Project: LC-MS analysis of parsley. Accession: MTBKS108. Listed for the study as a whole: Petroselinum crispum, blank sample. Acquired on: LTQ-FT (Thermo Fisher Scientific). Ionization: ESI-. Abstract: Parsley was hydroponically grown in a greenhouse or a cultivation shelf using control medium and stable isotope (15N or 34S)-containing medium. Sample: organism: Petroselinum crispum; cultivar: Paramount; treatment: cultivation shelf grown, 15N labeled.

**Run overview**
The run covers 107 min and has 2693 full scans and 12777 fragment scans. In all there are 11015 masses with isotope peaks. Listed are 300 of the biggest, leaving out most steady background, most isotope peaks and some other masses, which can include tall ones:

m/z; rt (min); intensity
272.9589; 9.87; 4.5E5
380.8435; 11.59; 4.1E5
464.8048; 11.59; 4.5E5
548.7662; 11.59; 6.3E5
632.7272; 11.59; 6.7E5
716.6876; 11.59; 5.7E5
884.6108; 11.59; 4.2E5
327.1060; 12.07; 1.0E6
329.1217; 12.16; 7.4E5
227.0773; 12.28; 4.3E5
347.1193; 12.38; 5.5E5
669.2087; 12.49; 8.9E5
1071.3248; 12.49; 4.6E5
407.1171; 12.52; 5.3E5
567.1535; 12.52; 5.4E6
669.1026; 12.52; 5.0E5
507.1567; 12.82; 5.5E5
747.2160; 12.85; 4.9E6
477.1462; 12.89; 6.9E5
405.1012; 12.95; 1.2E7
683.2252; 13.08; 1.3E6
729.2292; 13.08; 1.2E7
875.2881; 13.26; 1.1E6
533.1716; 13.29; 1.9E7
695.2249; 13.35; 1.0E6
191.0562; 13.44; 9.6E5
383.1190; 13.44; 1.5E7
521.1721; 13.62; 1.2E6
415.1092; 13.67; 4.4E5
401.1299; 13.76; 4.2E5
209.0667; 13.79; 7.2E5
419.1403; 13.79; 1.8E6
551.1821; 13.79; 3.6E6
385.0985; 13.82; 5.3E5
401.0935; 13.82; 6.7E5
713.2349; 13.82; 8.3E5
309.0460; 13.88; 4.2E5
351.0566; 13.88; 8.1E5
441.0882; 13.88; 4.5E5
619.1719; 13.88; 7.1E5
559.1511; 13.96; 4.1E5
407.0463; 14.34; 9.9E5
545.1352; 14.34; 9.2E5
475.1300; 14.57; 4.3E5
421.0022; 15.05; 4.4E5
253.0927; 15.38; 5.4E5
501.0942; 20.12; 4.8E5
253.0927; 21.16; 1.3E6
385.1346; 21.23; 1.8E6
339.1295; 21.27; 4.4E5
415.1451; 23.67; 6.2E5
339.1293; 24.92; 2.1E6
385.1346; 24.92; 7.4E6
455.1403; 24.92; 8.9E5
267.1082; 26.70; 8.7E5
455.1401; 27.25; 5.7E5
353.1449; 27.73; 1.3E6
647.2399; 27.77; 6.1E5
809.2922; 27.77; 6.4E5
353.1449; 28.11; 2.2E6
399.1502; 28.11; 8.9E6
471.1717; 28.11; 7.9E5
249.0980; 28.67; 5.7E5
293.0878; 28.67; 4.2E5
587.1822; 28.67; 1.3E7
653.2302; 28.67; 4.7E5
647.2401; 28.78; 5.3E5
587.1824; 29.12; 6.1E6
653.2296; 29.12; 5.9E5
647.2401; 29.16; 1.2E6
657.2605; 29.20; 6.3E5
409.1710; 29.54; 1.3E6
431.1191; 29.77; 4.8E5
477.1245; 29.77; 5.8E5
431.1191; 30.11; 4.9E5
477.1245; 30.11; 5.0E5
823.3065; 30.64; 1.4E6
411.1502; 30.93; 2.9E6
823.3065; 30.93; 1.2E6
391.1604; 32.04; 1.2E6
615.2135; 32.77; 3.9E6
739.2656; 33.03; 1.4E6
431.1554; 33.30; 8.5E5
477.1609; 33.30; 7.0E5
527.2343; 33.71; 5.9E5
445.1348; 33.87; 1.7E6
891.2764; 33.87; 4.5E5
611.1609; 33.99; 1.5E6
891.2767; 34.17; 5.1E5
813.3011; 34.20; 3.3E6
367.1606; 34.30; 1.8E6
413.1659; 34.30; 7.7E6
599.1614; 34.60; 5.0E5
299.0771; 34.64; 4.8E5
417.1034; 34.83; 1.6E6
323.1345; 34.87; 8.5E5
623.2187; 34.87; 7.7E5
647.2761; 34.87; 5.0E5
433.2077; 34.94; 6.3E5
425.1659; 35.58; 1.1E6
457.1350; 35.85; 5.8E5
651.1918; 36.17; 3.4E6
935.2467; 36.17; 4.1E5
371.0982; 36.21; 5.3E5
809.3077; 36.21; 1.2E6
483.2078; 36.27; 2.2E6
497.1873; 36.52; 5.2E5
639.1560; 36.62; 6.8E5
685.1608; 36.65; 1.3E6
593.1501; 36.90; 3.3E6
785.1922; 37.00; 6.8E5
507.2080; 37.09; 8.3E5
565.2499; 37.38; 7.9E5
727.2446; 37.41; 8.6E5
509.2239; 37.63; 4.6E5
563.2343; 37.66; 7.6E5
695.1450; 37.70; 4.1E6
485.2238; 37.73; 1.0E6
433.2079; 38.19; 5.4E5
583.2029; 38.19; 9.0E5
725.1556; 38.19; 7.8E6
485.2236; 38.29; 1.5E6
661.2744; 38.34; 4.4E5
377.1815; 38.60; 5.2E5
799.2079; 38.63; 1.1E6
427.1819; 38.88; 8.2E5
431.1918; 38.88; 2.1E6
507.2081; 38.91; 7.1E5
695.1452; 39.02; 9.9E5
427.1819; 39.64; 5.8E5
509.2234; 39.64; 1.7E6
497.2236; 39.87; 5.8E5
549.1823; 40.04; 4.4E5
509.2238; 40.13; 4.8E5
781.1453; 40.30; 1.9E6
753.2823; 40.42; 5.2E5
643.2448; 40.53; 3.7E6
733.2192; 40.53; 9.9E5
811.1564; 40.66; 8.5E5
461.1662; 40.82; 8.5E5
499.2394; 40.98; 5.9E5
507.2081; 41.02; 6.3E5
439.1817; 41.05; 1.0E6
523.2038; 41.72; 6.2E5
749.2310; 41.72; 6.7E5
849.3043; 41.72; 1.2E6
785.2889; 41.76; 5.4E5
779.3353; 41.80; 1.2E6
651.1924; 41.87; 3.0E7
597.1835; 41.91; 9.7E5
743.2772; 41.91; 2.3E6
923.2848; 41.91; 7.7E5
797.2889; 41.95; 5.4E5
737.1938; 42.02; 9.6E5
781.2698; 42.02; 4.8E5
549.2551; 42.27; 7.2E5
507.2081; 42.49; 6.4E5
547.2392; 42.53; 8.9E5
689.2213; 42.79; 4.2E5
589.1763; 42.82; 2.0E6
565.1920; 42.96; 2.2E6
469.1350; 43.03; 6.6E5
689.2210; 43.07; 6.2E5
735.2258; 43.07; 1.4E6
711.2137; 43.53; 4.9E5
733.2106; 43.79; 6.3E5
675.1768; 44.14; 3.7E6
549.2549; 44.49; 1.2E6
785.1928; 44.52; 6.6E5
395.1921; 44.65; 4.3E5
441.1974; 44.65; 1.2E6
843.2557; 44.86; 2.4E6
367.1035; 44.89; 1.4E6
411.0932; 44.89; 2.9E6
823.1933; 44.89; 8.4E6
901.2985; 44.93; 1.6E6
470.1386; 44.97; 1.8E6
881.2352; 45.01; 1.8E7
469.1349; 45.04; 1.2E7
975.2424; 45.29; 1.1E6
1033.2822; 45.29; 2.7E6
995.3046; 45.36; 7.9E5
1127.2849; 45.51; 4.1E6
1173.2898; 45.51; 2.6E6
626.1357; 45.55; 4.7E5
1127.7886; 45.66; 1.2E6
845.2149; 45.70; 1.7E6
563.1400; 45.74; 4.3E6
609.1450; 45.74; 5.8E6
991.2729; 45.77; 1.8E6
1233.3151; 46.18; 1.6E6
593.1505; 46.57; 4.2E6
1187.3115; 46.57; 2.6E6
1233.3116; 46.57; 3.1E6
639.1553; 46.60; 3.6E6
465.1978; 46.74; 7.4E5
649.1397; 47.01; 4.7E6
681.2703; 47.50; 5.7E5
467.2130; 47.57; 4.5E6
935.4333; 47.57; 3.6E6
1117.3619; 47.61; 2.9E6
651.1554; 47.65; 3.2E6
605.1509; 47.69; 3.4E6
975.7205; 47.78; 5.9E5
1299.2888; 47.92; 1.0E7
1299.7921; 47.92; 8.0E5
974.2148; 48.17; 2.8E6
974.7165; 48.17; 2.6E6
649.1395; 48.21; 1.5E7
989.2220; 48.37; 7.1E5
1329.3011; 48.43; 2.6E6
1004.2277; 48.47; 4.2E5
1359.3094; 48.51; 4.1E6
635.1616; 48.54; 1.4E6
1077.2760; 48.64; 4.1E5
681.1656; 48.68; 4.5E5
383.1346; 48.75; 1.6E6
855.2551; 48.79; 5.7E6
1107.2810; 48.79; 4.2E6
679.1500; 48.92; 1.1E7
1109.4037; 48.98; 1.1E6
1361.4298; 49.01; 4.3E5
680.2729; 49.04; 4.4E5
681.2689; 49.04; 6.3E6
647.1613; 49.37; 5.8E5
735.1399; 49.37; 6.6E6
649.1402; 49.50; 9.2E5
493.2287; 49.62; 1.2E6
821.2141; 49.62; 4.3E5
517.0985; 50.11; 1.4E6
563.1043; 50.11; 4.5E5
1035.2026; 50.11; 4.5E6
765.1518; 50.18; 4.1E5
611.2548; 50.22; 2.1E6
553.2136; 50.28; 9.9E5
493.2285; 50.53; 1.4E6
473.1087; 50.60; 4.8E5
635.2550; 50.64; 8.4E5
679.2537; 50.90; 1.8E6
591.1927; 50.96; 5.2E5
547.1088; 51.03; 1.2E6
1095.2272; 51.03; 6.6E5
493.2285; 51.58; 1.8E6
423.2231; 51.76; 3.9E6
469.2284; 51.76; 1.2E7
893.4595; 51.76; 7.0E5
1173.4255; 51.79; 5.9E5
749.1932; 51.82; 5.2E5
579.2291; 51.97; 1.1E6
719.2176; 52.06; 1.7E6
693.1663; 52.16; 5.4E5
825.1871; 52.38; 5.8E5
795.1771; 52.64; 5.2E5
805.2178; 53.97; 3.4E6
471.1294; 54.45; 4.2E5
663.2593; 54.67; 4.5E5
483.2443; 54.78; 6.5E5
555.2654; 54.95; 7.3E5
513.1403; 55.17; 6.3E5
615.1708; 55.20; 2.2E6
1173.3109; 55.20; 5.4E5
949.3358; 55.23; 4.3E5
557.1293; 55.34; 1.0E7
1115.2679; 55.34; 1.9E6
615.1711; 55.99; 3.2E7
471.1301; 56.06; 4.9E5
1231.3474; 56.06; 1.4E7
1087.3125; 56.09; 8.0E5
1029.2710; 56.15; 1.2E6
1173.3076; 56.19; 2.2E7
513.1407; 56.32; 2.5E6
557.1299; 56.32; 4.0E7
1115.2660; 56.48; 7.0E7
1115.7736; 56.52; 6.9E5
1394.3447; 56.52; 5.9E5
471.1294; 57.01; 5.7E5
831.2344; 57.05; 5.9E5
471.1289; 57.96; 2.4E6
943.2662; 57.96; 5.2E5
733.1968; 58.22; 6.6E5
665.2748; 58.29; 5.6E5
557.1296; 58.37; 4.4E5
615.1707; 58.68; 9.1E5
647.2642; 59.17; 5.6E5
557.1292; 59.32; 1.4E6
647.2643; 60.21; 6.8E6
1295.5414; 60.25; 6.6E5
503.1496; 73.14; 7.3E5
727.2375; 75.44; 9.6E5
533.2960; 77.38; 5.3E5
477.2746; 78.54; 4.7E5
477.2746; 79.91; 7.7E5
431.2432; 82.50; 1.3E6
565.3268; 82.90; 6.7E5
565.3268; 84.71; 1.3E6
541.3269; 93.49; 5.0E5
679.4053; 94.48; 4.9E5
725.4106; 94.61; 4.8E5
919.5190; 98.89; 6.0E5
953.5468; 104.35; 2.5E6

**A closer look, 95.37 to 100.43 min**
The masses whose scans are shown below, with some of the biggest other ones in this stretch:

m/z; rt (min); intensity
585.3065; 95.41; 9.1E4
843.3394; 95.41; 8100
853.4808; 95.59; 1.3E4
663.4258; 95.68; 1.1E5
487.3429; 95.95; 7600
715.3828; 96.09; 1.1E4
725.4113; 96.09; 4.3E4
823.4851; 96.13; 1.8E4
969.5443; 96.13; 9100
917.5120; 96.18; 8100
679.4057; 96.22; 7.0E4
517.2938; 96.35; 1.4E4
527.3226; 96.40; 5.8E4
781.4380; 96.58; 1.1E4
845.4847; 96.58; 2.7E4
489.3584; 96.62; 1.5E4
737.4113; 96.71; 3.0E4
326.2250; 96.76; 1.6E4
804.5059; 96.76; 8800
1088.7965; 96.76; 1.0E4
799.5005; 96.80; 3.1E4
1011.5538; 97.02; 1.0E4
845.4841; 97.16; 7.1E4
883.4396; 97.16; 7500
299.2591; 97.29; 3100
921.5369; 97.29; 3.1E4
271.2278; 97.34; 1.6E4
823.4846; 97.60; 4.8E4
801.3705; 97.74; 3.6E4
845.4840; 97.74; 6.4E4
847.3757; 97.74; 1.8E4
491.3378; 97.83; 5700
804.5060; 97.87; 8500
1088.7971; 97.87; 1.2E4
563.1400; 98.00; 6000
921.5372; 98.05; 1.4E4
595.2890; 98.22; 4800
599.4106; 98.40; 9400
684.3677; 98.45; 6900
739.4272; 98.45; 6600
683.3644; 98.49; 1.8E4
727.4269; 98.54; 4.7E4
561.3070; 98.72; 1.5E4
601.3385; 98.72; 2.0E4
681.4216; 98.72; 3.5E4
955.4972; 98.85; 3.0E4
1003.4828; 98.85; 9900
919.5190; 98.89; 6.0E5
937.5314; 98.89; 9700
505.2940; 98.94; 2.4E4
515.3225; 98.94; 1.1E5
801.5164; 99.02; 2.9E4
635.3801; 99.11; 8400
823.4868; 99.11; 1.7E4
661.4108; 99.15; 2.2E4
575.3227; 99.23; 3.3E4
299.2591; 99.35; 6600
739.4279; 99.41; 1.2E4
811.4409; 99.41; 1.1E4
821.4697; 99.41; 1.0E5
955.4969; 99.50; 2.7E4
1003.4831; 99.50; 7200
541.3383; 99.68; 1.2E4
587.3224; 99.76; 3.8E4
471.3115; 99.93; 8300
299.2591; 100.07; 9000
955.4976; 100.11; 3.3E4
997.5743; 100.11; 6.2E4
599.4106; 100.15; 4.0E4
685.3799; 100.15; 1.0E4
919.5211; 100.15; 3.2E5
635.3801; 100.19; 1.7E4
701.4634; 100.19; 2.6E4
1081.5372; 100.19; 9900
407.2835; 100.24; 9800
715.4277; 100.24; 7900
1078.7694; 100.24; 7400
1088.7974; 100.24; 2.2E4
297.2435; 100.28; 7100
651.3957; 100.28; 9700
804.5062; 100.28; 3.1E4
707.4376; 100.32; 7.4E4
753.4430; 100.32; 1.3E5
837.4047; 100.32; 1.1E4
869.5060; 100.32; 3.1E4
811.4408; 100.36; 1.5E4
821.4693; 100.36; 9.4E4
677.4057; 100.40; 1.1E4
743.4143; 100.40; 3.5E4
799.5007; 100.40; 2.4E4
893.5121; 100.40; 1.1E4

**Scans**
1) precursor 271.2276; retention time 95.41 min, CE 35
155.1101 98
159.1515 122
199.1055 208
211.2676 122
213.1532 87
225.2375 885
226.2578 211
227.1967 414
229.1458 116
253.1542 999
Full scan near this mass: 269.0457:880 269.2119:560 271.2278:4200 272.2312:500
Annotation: Tentative composition C16H31O3-. Some main peaks are unassigned, so the spectrum may be mixed.

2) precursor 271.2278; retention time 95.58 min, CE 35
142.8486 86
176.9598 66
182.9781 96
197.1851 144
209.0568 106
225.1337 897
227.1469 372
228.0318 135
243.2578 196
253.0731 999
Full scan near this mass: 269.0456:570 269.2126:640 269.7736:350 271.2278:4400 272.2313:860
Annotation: Tentative composition C16H31O3-. Some main peaks are unassigned, so the spectrum may be mixed.

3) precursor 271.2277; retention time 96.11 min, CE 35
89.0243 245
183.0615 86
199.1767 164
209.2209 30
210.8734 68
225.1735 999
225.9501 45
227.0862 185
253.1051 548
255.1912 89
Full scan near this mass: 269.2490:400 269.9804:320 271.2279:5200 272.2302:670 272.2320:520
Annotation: Composition C16H31O3-; not identified further. Some main peaks are unassigned, so the spectrum may be mixed.

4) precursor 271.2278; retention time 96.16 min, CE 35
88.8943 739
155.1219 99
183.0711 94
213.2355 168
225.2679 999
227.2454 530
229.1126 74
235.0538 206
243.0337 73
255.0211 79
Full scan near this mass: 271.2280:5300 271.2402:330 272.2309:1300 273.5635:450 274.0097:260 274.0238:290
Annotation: Tentative composition C16H31O3-. Some main peaks are unassigned, so the spectrum may be mixed.

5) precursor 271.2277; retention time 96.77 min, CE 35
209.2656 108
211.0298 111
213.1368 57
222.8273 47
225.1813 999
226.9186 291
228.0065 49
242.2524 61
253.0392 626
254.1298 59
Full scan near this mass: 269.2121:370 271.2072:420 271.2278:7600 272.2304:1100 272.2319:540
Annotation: Tentative composition C16H31O3-. Some main peaks are unassigned, so the spectrum may be mixed.

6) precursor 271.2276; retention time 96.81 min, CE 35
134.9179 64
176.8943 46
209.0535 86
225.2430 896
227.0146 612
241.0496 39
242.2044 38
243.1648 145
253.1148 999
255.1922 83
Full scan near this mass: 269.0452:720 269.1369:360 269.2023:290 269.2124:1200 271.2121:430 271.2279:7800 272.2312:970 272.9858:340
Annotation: Tentative composition C16H31O3-. Some main peaks are unassigned, so the spectrum may be mixed.

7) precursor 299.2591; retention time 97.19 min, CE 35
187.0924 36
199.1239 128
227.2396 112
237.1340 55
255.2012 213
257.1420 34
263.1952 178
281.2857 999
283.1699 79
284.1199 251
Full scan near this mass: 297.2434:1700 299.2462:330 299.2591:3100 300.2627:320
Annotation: Tentative composition C18H35O3-. Some main peaks are unassigned, so the spectrum may be mixed.

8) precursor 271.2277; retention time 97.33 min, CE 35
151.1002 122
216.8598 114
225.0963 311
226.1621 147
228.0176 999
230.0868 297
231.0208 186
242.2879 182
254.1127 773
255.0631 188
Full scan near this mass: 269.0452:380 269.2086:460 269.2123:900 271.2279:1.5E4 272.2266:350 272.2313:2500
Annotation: Tentative composition C16H31O3-. Some main peaks are unassigned, so the spectrum may be mixed.

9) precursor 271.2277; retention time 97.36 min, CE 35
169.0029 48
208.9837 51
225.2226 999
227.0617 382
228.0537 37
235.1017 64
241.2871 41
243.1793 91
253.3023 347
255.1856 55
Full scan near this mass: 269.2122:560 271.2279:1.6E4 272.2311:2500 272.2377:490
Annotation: Composition C16H31O3-; not identified further.
Assigned peaks: m/z 225.2226 C15H29O- loss of CH2O2

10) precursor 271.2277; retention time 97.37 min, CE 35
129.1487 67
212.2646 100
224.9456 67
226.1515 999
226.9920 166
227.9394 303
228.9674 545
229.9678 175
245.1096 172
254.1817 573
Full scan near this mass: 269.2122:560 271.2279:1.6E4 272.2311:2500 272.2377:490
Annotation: Tentative composition C16H31O3-. Some main peaks are unassigned, so the spectrum may be mixed.

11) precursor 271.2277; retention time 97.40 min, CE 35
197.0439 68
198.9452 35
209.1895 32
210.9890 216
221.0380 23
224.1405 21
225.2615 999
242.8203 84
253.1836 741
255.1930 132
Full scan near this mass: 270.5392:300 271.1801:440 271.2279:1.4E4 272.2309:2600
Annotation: Composition C16H31O3-; not identified further. This scan alone may not settle the call. Some main peaks are unassigned, so the spectrum may be mixed.

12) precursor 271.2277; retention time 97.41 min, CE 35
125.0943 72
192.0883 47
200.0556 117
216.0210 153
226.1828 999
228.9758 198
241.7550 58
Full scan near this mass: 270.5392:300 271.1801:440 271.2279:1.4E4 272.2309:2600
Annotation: Tentative composition C16H31O3-. Some main peaks are unassigned, so the spectrum may be mixed.

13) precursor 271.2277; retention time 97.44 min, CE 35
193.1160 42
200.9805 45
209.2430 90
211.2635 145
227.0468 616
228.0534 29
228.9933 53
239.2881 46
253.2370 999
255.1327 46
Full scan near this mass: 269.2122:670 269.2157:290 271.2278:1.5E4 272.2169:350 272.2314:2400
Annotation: Tentative composition C16H31O3-. Some main peaks are unassigned, so the spectrum may be mixed.

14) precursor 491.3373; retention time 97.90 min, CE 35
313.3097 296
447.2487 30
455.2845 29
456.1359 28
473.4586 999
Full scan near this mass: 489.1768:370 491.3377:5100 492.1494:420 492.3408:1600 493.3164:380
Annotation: Tentative composition C29H47O6-. Some main peaks are unassigned, so the spectrum may be mixed.

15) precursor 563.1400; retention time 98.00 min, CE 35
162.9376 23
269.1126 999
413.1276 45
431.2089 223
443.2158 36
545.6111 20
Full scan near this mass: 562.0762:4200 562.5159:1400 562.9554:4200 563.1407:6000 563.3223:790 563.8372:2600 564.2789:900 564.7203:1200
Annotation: Tentative composition C26H27O14-. This scan alone may not settle the call. Some main peaks are unassigned, so the spectrum may be mixed. The spectrum may be mixed.

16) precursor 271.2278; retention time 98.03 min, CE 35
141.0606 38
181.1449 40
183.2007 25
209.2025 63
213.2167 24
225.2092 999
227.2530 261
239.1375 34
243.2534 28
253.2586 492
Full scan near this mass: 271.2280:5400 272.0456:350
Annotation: Tentative composition C16H31O3-. This scan alone may not settle the call. Some main peaks are unassigned, so the spectrum may be mixed.

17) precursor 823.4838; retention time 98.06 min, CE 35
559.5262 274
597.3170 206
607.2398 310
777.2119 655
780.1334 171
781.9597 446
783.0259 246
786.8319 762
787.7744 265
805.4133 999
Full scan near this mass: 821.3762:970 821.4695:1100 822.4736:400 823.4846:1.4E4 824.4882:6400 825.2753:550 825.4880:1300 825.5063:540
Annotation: Tentative composition C44H71O14-. Some main peaks are unassigned, so the spectrum may be mixed.

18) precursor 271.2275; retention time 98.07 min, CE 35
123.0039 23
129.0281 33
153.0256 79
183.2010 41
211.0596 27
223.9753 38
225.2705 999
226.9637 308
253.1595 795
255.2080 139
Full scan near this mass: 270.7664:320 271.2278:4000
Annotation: Tentative composition C16H31O3-. This scan alone may not settle the call. Some main peaks are unassigned, so the spectrum may be mixed.

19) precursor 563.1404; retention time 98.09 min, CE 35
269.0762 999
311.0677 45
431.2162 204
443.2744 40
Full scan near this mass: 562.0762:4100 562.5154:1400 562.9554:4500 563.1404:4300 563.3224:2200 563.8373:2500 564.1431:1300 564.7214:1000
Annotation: Tentative composition C26H27O14-. This scan alone may not settle the call. Some main peaks are unassigned, so the spectrum may be mixed. The spectrum may be mixed.

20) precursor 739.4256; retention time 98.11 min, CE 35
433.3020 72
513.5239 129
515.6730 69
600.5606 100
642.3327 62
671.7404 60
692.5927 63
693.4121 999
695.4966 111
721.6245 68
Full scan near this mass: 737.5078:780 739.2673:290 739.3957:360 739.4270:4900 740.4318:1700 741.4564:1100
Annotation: Tentative composition C39H63O13-.

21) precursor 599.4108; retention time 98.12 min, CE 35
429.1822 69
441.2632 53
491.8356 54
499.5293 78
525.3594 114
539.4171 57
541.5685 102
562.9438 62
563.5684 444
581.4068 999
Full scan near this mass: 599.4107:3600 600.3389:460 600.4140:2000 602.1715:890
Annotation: Tentative composition C40H55O4-.

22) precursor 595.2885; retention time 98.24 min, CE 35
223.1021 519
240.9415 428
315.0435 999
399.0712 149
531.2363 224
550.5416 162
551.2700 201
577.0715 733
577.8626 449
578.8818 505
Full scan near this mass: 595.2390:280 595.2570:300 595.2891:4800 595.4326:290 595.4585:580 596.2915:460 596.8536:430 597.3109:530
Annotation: Tentatively the lipid LPI 18:2 (C27H49O12P, [M-H]-). Some main peaks are unassigned, so the spectrum may be mixed.

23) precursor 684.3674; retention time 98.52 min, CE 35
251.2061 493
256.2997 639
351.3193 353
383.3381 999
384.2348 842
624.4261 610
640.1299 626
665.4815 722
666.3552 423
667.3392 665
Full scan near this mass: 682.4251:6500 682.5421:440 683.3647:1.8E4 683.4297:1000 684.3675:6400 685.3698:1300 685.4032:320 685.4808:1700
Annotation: Precursor loses NH3 to 667.3392, H2O to 666.3552. No formula scored well. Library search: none.

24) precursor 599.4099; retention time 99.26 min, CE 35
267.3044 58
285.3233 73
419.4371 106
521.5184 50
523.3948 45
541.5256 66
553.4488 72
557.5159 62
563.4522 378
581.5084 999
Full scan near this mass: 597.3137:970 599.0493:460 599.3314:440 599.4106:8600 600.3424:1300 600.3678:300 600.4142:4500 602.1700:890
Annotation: Tentative composition C40H55O4-. Some main peaks are unassigned, so the spectrum may be mixed.

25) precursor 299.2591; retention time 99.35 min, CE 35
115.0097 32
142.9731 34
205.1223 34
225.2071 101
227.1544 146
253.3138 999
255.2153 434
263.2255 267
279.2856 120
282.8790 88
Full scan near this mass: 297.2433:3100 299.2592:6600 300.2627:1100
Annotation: Tentative composition C18H35O3-. Some main peaks are unassigned, so the spectrum may be mixed.

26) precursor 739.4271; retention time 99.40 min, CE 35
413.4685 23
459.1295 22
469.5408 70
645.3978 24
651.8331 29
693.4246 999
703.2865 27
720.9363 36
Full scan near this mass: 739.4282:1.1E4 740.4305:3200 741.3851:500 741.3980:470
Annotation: Tentative composition C39H63O13-.
Assigned peaks: m/z 693.4246 C38H61O11- loss of CH2O2

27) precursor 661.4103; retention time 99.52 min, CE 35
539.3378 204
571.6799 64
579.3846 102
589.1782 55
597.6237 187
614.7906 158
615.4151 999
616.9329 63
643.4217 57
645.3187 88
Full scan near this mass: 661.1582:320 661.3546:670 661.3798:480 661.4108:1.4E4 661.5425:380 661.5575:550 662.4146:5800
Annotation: Tentative composition C41H57O7-. Some main peaks are unassigned, so the spectrum may be mixed.

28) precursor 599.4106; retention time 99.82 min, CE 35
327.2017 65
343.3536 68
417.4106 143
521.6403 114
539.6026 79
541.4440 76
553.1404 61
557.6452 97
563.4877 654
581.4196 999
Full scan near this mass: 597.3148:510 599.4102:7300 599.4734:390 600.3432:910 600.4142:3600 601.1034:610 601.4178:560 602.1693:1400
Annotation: Tentative composition C40H55O4-. Some main peaks are unassigned, so the spectrum may be mixed.

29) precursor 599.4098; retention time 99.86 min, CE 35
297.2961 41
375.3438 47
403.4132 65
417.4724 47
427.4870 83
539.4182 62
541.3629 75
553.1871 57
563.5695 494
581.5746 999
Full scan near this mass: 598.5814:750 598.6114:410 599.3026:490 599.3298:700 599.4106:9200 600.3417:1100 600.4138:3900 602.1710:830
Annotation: Tentative composition C40H55O4-. Some main peaks are unassigned, so the spectrum may be mixed.

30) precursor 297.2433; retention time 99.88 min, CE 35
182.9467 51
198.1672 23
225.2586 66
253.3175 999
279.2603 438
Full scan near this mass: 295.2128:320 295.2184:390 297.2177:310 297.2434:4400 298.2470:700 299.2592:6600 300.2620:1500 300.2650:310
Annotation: Tentative composition C18H33O3-. Some main peaks are unassigned, so the spectrum may be mixed.

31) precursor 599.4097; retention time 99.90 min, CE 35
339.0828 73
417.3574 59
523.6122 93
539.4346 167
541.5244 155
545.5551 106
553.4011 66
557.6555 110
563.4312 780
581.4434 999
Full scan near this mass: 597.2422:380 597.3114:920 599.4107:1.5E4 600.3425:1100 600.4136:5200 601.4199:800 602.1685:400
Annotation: Tentative composition C40H55O4-. This scan alone may not settle the call. Some main peaks are unassigned, so the spectrum may be mixed.

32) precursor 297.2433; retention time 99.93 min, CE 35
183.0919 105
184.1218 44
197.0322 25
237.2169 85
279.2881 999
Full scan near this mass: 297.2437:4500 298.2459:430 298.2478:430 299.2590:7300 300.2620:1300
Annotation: Tentative composition C18H33O3-. This scan alone may not settle the call. Some main peaks are unassigned, so the spectrum may be mixed.

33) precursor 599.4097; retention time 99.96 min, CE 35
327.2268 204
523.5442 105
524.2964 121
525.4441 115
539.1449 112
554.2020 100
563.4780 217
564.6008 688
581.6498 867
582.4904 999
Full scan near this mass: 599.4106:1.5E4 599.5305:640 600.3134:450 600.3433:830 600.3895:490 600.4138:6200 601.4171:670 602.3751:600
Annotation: Tentative composition C40H55O4-. Some main peaks are unassigned, so the spectrum may be mixed.

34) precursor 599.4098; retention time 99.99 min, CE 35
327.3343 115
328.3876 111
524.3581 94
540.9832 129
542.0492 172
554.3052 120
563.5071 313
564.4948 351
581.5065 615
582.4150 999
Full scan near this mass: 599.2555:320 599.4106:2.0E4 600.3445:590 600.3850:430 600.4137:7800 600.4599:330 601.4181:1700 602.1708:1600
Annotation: Tentative composition C40H55O4-. Some main peaks are unassigned, so the spectrum may be mixed.

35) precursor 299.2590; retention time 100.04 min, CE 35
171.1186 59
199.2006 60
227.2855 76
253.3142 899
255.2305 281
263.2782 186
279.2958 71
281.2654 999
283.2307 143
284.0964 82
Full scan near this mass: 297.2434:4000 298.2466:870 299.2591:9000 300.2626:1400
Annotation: Tentative composition C18H35O3-. Some main peaks are unassigned, so the spectrum may be mixed.

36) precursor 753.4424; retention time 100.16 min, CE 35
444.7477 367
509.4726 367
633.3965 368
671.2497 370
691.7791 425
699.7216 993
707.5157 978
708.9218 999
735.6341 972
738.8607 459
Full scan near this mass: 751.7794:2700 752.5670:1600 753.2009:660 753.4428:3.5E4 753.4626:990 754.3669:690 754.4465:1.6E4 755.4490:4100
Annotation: Tentative composition C40H65O13-. Some main peaks are unassigned, so the spectrum may be mixed.

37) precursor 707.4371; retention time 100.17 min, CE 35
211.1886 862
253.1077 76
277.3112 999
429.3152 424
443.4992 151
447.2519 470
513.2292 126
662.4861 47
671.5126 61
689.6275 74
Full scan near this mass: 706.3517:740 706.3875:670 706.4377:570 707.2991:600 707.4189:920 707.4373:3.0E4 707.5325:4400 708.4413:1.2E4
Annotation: Elutes with scan 36, and together they fit one molecule, C39H64O11, as [M+HCOO]- there and [M-H]- here. The ion is then C39H63O11-.

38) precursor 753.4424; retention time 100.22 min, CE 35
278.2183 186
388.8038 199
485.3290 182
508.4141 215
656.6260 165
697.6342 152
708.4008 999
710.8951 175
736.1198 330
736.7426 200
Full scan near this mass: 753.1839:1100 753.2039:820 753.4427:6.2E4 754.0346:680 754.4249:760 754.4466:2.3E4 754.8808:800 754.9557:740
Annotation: Tentative composition C40H65O13-. Some main peaks are unassigned, so the spectrum may be mixed.

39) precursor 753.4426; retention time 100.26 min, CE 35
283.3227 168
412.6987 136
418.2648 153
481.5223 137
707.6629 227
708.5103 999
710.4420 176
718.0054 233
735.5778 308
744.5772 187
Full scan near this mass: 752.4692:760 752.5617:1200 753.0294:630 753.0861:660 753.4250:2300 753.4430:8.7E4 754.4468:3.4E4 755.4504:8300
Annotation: Tentative composition C40H65O13-. Some main peaks are unassigned, so the spectrum may be mixed.

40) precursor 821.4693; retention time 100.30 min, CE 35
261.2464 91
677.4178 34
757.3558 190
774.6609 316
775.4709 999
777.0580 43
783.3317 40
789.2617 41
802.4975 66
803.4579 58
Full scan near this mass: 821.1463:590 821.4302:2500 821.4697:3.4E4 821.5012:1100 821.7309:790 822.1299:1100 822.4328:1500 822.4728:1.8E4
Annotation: Tentative composition C44H69O14-.

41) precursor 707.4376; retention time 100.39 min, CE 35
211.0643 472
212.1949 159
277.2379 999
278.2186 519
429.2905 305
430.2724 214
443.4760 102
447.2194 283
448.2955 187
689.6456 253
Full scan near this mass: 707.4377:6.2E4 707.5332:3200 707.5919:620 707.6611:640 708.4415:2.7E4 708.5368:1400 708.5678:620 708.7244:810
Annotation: This mass peaks at the same time as that of scan 36, and the two masses fit one molecule, C39H64O11, as [M+HCOO]- there and [M-H]- here. That would make the ion C39H63O11-.

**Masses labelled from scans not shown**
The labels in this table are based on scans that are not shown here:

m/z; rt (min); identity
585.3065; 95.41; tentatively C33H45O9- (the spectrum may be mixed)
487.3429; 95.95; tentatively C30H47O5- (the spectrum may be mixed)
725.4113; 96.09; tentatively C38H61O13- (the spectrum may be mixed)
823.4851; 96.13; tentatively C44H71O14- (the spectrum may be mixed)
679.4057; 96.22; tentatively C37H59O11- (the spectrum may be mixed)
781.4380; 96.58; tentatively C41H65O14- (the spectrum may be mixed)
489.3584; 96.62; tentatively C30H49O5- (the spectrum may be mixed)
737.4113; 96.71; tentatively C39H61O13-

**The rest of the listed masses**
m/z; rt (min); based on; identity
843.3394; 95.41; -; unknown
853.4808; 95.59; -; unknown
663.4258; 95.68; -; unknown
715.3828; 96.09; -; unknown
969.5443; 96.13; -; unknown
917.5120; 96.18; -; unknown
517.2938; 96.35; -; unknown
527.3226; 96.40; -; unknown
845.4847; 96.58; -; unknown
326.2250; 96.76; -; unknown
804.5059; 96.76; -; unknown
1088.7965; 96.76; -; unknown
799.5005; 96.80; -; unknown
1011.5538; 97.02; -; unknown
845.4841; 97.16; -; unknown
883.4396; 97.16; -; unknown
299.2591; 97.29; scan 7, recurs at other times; tentatively C18H35O3- (the spectrum may be mixed) (perhaps background, or a peak's tail)
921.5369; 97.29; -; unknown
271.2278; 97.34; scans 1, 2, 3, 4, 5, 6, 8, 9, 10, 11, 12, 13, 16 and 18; tentatively C16H31O3- (the spectrum may be mixed)
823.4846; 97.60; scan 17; tentatively C44H71O14- (the spectrum may be mixed)
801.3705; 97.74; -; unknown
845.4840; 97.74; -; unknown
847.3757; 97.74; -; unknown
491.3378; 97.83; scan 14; tentatively C29H47O6- (the spectrum may be mixed)
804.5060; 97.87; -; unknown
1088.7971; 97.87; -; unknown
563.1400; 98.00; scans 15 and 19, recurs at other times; tentatively C26H27O14- (the spectrum may be mixed) (perhaps background, or a peak's tail)
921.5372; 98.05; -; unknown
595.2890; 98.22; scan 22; tentatively LPI 18:2, C27H49O12P [M-H]- (the spectrum may be mixed)
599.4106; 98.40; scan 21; tentatively C40H55O4-
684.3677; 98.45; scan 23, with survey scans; probably an isotope peak of 683.3644
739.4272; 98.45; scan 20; tentatively C39H63O13-
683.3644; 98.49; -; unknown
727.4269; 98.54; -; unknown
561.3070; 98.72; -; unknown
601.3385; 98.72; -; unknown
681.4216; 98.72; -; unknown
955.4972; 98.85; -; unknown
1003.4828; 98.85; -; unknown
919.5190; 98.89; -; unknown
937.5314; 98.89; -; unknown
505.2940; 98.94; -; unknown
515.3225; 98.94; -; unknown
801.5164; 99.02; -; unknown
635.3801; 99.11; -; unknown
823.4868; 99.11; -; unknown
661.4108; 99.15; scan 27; tentatively C41H57O7- (the spectrum may be mixed)
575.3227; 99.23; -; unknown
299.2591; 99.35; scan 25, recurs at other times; tentatively C18H35O3- (the spectrum may be mixed) (perhaps background, or a peak's tail)
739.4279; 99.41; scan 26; tentatively C39H63O13-
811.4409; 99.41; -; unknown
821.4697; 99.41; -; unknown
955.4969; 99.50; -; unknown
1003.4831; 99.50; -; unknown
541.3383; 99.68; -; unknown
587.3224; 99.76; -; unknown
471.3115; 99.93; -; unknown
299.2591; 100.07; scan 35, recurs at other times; tentatively C18H35O3- (the spectrum may be mixed) (perhaps background, or a peak's tail)
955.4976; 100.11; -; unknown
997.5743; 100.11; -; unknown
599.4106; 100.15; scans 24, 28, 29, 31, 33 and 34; tentatively C40H55O4- (the spectrum may be mixed)
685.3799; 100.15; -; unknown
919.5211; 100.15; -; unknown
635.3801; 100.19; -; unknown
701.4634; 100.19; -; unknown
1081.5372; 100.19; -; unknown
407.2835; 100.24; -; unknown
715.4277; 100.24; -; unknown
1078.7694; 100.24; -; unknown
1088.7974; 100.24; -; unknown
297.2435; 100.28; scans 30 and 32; tentatively C18H33O3- (the spectrum may be mixed)
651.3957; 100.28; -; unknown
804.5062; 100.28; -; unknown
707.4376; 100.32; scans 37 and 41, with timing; probably [M-H]- of the molecule that gives 753.4430 (tentatively C39H64O11)
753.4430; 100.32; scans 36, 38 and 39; tentatively C40H65O13- (the spectrum may be mixed), which with 707.4376 and 743.4143 fits [M+HCOO]- of C39H64O11
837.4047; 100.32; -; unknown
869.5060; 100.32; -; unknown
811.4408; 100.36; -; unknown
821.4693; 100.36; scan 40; tentatively C44H69O14-
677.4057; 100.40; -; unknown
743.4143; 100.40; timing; probably [M+Cl]- of the molecule that gives 753.4430 (tentatively C39H64O11)
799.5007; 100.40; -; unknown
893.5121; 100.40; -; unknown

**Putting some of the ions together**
- At 100.32 min, 3 masses probably come from one molecule, C39H64O11: 753.4430 [M+HCOO]-, 707.4376 [M-H]- and 743.4143 [M+Cl]-.